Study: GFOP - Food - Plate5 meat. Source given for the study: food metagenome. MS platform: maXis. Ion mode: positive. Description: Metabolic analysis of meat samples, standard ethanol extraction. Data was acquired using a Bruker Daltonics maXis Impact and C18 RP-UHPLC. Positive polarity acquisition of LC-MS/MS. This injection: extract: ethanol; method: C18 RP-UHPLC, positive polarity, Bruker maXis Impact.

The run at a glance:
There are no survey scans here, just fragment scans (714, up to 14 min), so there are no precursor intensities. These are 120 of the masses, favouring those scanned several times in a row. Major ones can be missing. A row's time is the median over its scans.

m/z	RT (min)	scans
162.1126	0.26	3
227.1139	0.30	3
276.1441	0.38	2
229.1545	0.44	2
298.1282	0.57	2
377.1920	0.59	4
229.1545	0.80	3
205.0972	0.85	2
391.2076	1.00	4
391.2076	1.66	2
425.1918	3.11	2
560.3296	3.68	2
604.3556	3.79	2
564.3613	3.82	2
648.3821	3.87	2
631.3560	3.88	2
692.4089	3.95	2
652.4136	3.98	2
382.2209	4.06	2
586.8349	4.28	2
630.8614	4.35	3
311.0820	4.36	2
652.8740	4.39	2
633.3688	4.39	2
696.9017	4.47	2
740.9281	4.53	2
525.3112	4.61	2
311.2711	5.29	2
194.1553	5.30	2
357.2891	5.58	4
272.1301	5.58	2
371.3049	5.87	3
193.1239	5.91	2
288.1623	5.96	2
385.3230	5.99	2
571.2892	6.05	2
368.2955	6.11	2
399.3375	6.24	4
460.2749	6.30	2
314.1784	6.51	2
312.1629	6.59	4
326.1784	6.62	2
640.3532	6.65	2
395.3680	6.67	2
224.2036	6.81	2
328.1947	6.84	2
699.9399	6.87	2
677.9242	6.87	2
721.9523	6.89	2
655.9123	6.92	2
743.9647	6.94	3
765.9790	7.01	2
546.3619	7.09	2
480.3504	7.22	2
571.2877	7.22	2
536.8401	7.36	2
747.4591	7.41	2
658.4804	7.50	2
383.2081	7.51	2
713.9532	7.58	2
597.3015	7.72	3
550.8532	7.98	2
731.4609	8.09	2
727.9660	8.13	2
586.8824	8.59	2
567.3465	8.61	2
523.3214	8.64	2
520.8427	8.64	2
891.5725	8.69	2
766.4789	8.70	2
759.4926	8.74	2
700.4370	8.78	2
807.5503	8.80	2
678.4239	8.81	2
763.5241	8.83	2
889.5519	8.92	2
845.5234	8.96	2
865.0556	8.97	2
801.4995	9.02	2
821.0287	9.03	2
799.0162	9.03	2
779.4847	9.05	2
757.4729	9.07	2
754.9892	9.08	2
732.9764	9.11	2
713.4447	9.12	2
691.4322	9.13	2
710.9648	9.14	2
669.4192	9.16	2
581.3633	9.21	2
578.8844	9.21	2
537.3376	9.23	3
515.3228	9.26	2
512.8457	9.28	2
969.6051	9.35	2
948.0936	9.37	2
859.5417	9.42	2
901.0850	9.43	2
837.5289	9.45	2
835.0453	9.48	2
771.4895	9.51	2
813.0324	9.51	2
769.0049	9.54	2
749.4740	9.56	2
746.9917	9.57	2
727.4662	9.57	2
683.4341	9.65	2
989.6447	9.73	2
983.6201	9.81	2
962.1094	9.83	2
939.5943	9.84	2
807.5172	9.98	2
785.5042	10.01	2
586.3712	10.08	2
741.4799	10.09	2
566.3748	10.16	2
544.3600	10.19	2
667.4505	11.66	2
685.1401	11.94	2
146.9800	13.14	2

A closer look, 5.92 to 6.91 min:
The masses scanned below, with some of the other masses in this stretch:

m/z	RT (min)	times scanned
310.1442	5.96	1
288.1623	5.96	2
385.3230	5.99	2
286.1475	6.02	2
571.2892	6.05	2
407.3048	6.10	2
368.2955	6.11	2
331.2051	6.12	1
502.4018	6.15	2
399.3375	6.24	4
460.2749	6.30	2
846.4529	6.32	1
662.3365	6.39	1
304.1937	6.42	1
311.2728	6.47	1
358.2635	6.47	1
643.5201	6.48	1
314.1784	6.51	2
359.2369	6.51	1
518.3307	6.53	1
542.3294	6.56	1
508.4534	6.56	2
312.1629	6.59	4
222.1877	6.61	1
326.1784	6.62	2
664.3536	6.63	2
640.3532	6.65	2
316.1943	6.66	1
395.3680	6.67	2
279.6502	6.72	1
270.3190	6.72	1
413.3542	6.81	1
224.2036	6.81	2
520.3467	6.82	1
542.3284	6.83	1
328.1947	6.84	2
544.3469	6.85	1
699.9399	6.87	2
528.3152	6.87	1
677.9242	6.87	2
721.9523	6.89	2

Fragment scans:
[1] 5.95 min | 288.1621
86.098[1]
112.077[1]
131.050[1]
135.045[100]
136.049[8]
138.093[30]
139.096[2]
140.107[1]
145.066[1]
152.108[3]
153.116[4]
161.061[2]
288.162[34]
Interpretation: [M+H]+, C17H21NO3, C(=CCCc1ccc2c(c1)OCO2)C(=O)N1CCCCC1, Piperanine [level 2]

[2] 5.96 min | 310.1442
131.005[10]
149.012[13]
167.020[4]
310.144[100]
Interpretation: Elutes with scan 1, and the two masses fit one molecule, C17H21NO3, as [M+H]+ there and [M+Na]+ here. So this ion is probably C17H21NNaO3+.

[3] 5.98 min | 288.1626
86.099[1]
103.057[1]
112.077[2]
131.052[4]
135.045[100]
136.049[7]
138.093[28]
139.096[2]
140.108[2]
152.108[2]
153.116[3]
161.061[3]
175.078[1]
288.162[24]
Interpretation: [M+H]+ of C17H21NO3, probably Piperanine, O=C(C=CCCc1ccc2c(c1)OCO2)N1CCCCC1. (p = 0.71). Likely class: Benzodioxoles. A better scan would help confirm this.
Structure candidates for C17H21NO3 [M+H]+, most likely first:
- Piperanine, O=C(C=CCCc1ccc2c(c1)OCO2)N1CCCCC1, p=71%
- none of these, p=29%

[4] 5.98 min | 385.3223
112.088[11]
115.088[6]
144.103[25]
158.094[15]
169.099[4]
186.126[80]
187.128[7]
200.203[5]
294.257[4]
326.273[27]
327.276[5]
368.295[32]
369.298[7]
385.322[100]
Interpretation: [M+H]+ of C20H40N4O3; probably Ethyl lauroyl arginate, CCCCCCCCCCCC(=O)NC(CCCN=C(N)N)C(=O)OCC or a near isomer. (p = 0.79) Likely class: Carboxylic acids and derivatives.

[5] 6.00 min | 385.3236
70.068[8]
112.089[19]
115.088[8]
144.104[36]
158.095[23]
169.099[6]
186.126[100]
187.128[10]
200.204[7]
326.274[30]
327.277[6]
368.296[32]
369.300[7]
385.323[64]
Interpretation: Losses from the precursor: NH3 to 368.296. Low-mass fragments fit 144.104 C7H14NO2+, 115.088 C5H11N2O+.

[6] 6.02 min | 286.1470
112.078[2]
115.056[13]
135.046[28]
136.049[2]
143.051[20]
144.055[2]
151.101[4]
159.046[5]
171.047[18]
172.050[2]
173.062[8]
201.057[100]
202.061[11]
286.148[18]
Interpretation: Best ion formula, uncertain: C17H20NO3+. A better scan would help confirm this.

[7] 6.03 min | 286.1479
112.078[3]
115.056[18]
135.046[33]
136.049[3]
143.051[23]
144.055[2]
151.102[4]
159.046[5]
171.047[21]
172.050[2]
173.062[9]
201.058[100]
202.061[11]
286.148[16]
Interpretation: Tentative formulas, best first: C14H24NO3S+ 0.63. If right, neutral C14H23NO3S, [M+H]+. Under C14H24NO3S+: fragments: 201.058 C9H13O3S+, 171.047 C8H11O2S+, 143.051 C10H7O+, 135.046 C8H7O2+.

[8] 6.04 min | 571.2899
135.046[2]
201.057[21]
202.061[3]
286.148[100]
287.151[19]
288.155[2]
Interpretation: Possibly a dimer of the ion at 286.148. Tentative formulas, best first: C25H48O12P+ 0.20.

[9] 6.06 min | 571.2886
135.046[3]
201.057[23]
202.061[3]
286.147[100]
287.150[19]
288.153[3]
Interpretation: Possibly a dimer of the ion at 286.147. Tentative formulas, best first: C25H48O12P+ 0.19.

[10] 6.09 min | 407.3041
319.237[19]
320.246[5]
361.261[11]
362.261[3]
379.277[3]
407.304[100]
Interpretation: [M+Na]+ of C20H40N4O3; a weak lead is Ethyl lauroyl arginate, CCCCCCCCCCCC(=O)NC(CCCN=C(N)N)C(=O)OCC or something close to it. This ion alone may not settle the call. (p = 0.64)

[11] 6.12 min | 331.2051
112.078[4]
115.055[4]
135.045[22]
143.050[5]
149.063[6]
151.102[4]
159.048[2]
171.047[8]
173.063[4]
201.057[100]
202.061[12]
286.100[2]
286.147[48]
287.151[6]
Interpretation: Likely formula C19H26N2O3 ([M+H]+, ion C19H27N2O3+). (p = 0.84) Likely class: Benzodioxoles. A better scan would help confirm this.

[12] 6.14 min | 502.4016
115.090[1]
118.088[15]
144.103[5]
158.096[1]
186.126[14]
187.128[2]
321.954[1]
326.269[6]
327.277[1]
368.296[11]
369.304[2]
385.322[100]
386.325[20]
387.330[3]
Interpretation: Tentative formulas, best first: C28H57NO4P+ 0.71. If right, neutral C28H56NO4P, [M+H]+. Low-mass fragments fit 118.088 C5H12NO2+.

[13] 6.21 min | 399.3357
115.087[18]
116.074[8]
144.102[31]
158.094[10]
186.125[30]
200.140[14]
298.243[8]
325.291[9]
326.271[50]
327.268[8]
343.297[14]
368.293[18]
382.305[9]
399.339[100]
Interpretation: Losses from the precursor: CH5N to 368.293. Low-mass fragments fit 115.087 C5H11N2O+.

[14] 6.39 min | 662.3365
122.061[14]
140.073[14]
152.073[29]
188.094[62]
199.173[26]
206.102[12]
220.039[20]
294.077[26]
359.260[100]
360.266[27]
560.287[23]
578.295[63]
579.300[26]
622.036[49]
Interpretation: Best ion formula, uncertain: C31H53NO12P+. (p = 0.67).
Structure candidates for C31H52NO12P [M+H]+, most likely first:
- CCC=CCC=CCC=CCC=CCC=CCCCC(=O)OCC(O)COP(=O)(O)OCCNCC1(O)OCC(O)C(O)C1O (in silico), p=11%
- CCC=CCC=CCC=CCC=CCC=CCCCC(=O)OC(CO)COP(=O)(O)OCCNCC1(O)OCC(O)C(O)C1O (in silico), p=5%
- none of these, p=84%

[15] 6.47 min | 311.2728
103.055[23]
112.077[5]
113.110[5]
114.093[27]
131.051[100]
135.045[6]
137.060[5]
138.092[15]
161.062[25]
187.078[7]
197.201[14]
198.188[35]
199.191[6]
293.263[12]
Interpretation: Losses from the precursor: H2O to 293.263. Low-mass fragments fit 103.055 C8H7+.

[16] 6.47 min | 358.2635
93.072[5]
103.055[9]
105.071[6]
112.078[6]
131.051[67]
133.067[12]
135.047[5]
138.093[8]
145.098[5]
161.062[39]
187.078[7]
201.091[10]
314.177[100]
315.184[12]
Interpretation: Low-mass fragments fit 138.093 C8H12NO+, 103.055 C8H7+, 93.072 C7H9+.

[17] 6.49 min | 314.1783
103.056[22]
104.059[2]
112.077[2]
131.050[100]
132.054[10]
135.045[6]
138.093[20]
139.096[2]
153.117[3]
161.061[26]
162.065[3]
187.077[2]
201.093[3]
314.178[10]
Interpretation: Ion formula C19H24NO3+; adduct and structure open. (p = 1.00)

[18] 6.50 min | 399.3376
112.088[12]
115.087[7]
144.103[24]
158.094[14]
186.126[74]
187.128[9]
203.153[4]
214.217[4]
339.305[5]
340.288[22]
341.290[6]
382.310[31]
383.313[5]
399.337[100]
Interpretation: Likely formula C21H42N4O3 ([M+H]+, ion C21H43N4O3+). (p = 0.89). Likely class: Carboxylic acids and derivatives.
Structure candidates for C21H42N4O3 [M+H]+, most likely first:
- CCCCCCCCCCCCC(=O)NC(CCCN=C(N)N)C(=O)OCC (in silico), p=19%
- none of these, p=81%

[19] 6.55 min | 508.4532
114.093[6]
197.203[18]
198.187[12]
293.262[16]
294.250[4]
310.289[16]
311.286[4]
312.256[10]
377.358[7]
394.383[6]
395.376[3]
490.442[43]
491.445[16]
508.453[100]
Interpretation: Best ion formula, uncertain: C30H58N3O3+. (p = 0.57)

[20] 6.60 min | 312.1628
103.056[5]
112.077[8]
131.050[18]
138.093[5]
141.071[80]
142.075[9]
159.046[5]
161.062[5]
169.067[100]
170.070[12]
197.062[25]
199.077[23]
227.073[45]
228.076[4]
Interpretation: Best ion formula, uncertain: C16H26NO3S+. (p = 0.63)

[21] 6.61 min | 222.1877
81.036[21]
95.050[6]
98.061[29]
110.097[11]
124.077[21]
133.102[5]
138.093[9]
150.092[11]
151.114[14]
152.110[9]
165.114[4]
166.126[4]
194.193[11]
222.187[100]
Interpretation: A weak lead: FA 10:2 amide of pyrrolidine, C14H23NO, [M+H]+. A better scan would help confirm this. (p = 0.65)

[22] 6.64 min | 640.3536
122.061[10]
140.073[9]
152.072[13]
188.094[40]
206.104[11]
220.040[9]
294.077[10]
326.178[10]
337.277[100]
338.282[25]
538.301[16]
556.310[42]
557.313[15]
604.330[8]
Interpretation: Likely formula C29H54NO12P ([M+H]+, ion C29H55NO12P+). (p = 0.84). Likely class: Glycerophospholipids. A better scan would help confirm this.
Structure candidates for C29H54NO12P [M+H]+, most likely first:
- CCCCCC=CCC=CCCCCCCCC(=O)OCC(O)COP(=O)(O)OCCNCC1(O)OCC(O)C(O)C1O, p=36%
- CCCCCC=CCC=CCCCCCCCC(=O)OC(CO)COP(=O)(O)OCCNCC1(O)OCC(O)C(O)C1O, p=22%
- Hexosyl LPE 18:2, CCCCCC=CCC=CCCCCCCCC(=O)OC(CO)COP(=O)(O)OCCNC1OC(CO)C(O)C(O)C1O, p=5%
- none of these, p=37%

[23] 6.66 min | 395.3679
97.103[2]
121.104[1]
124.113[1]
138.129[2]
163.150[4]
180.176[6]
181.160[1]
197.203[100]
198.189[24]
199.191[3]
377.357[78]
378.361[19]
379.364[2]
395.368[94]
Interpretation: Best ion formula, uncertain: C24H47N2O2+. (p = 0.78).
Structure candidates for C24H46N2O2 [M+H]+, most likely first:
- 1,14-diazacyclohexacosane-2,15-dione, O=C1CCCCCCCCCCCNC(=O)CCCCCCCCCCCN1, p=35%
- none of these, p=65%

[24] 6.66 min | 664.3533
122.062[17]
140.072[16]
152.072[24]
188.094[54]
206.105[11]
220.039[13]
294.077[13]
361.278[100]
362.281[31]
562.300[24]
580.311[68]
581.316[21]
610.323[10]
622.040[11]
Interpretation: Likely formula C31H54NO12P ([M+H]+, ion C31H55NO12P+). (p = 0.81).
Structure candidates for C31H54NO12P [M+H]+, most likely first:
- CCCCCC=CCC=CCC=CCC=CCCCC(=O)OC(CO)COP(=O)(O)OCCNCC1(O)OCC(O)C(O)C1O (in silico), p=13%
- CCCCCC=CCC=CCC=CCC=CCCCC(=O)OCC(O)COP(=O)(O)OCCNCC1(O)OCC(O)C(O)C1O (in silico), p=6%
- none of these, p=81%

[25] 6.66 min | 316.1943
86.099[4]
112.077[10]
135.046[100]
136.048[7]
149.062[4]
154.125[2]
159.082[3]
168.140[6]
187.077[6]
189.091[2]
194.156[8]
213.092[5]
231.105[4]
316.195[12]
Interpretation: Tentatively piperettine, O=C(CCCCC=Cc1ccc2c(c1)OCO2)N1CCCCC1 (C19H25NO3, [M+H]+). (p = 0.64). Likely class: Benzodioxoles. A better scan would help confirm this.
Structure candidates for C19H25NO3 [M+H]+, most likely first:
- piperettine, O=C(CCCCC=Cc1ccc2c(c1)OCO2)N1CCCCC1, p=64%
- none of these, p=36%

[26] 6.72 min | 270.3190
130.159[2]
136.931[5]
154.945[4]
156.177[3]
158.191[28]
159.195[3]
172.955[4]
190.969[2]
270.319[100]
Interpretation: [M]+ of C18H40N, probably Dimethyldioctylammonium, CCCCCCCC[N+](C)(C)CCCCCCCC. A better scan would help confirm this. (p = 0.74).
Structure candidates for C18H40N [M]+, most likely first:
- Dimethyldioctylammonium, CCCCCCCC[N+](C)(C)CCCCCCCC, p=74%
- none of these, p=26%

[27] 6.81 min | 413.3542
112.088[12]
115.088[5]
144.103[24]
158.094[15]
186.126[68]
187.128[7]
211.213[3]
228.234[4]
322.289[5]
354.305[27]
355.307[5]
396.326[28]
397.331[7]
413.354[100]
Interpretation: [M+H]+ of C22H44N4O3; a weak lead is CCCCCCCCCCCCCC(=O)NC(CCCN=C(N)N)C(=O)OCC or something close to it. (p = 0.64)

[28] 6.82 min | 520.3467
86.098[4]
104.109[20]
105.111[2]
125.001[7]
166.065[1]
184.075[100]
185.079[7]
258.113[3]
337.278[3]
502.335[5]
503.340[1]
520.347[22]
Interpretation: Likely formula C26H50NO7P ([M+H]+, ion C26H51NO7P+). (p = 0.98) Likely class: Glycerophospholipids.

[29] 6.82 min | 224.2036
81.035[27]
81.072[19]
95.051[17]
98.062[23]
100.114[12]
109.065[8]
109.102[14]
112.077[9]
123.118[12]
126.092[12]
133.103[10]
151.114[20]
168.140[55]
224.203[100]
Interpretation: Fragment formulas: 168.140 C10H18NO+, 98.062 C5H8NO+, 81.035 C5H5O+. Probably FA 10:2 amide of isobutylamine, C14H25NO, as [M+H]+. (p = 0.76)

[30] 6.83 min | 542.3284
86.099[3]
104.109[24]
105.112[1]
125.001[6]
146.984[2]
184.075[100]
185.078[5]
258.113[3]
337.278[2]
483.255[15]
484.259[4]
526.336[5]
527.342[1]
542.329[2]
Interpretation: Elutes with scan 28, and together they fit one molecule, C26H50NO7P, as [M+H]+ there and [M+Na]+ here. That would make the ion C26H50NNaO7P+.

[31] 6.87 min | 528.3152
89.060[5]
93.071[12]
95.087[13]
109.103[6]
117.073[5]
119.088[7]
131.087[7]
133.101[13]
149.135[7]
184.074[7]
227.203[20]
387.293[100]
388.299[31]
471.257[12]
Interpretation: Best ion formula, uncertain: C27H47NO7P+. A better scan would help confirm this. (p = 0.70)

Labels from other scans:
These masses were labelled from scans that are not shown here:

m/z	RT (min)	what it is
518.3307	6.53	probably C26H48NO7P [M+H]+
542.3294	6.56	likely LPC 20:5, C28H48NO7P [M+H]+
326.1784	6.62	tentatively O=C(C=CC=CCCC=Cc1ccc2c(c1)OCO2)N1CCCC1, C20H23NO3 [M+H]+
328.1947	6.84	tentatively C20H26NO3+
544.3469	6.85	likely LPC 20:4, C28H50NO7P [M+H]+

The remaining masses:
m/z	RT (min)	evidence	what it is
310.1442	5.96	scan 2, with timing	probably [M+Na]+ of the molecule that gives 288.1623 (putatively Piperanine)
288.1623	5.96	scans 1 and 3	putatively Piperanine, C17H21NO3 [M+H]+
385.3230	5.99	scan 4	likely Ethyl lauroyl arginate or an isomer, C20H40N4O3 [M+H]+
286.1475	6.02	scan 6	tentatively C17H20NO3+
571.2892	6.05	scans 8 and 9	unassigned
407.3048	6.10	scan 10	tentatively Ethyl lauroyl arginate or an isomer, C20H40N4O3 [M+Na]+
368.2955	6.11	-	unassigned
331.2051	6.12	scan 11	probably C19H26N2O3 [M+H]+
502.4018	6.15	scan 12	unassigned
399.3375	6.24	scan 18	probably C21H42N4O3 [M+H]+
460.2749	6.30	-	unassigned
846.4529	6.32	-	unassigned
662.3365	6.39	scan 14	tentatively C31H53NO12P+
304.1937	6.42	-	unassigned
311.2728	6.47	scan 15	unassigned
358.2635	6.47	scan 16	unassigned
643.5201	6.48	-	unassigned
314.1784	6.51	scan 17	C19H24NO3+
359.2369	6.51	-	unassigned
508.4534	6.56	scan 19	tentatively C30H58N3O3+
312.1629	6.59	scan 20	tentatively C16H26NO3S+
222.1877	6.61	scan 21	tentatively FA 10:2 amide of pyrrolidine, C14H23NO [M+H]+
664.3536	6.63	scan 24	probably C31H54NO12P [M+H]+
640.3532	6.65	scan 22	probably C29H54NO12P [M+H]+
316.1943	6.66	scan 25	tentatively piperettine, C19H25NO3 [M+H]+
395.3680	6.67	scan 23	tentatively C24H47N2O2+
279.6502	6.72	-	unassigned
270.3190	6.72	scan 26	likely Dimethyldioctylammonium, C18H40N [M]+, usually a lab contaminant
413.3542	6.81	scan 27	tentatively CCCCCCCCCCCCCC(=O)NC(CCCN=C(N)N)C(=O)OCC or an isomer, C22H44N4O3 [M+H]+
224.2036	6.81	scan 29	likely FA 10:2 amide of isobutylamine, C14H25NO [M+H]+
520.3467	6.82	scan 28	probably C26H50NO7P [M+H]+
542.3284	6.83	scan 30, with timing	probably [M+Na]+ of the molecule that gives 520.3467 (C26H50NO7P)
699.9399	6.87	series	likely a PEG-type polymer or detergent, in a series 44.026 Da apart in neutral mass
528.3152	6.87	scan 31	tentatively C27H47NO7P+
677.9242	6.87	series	likely a PEG-type polymer or detergent, in a series 44.026 Da apart in neutral mass
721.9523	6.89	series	likely a PEG-type polymer or detergent, in a series 44.026 Da apart in neutral mass

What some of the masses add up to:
- At 5.96 min, 2 masses probably come from one molecule, putatively Piperanine (C17H21NO3): 288.1623 [M+H]+ and 310.1442 [M+Na]+.
- At 6.82 min, 2 masses probably come from one molecule, C26H50NO7P: 520.3467 [M+H]+ and 542.3284 [M+Na]+.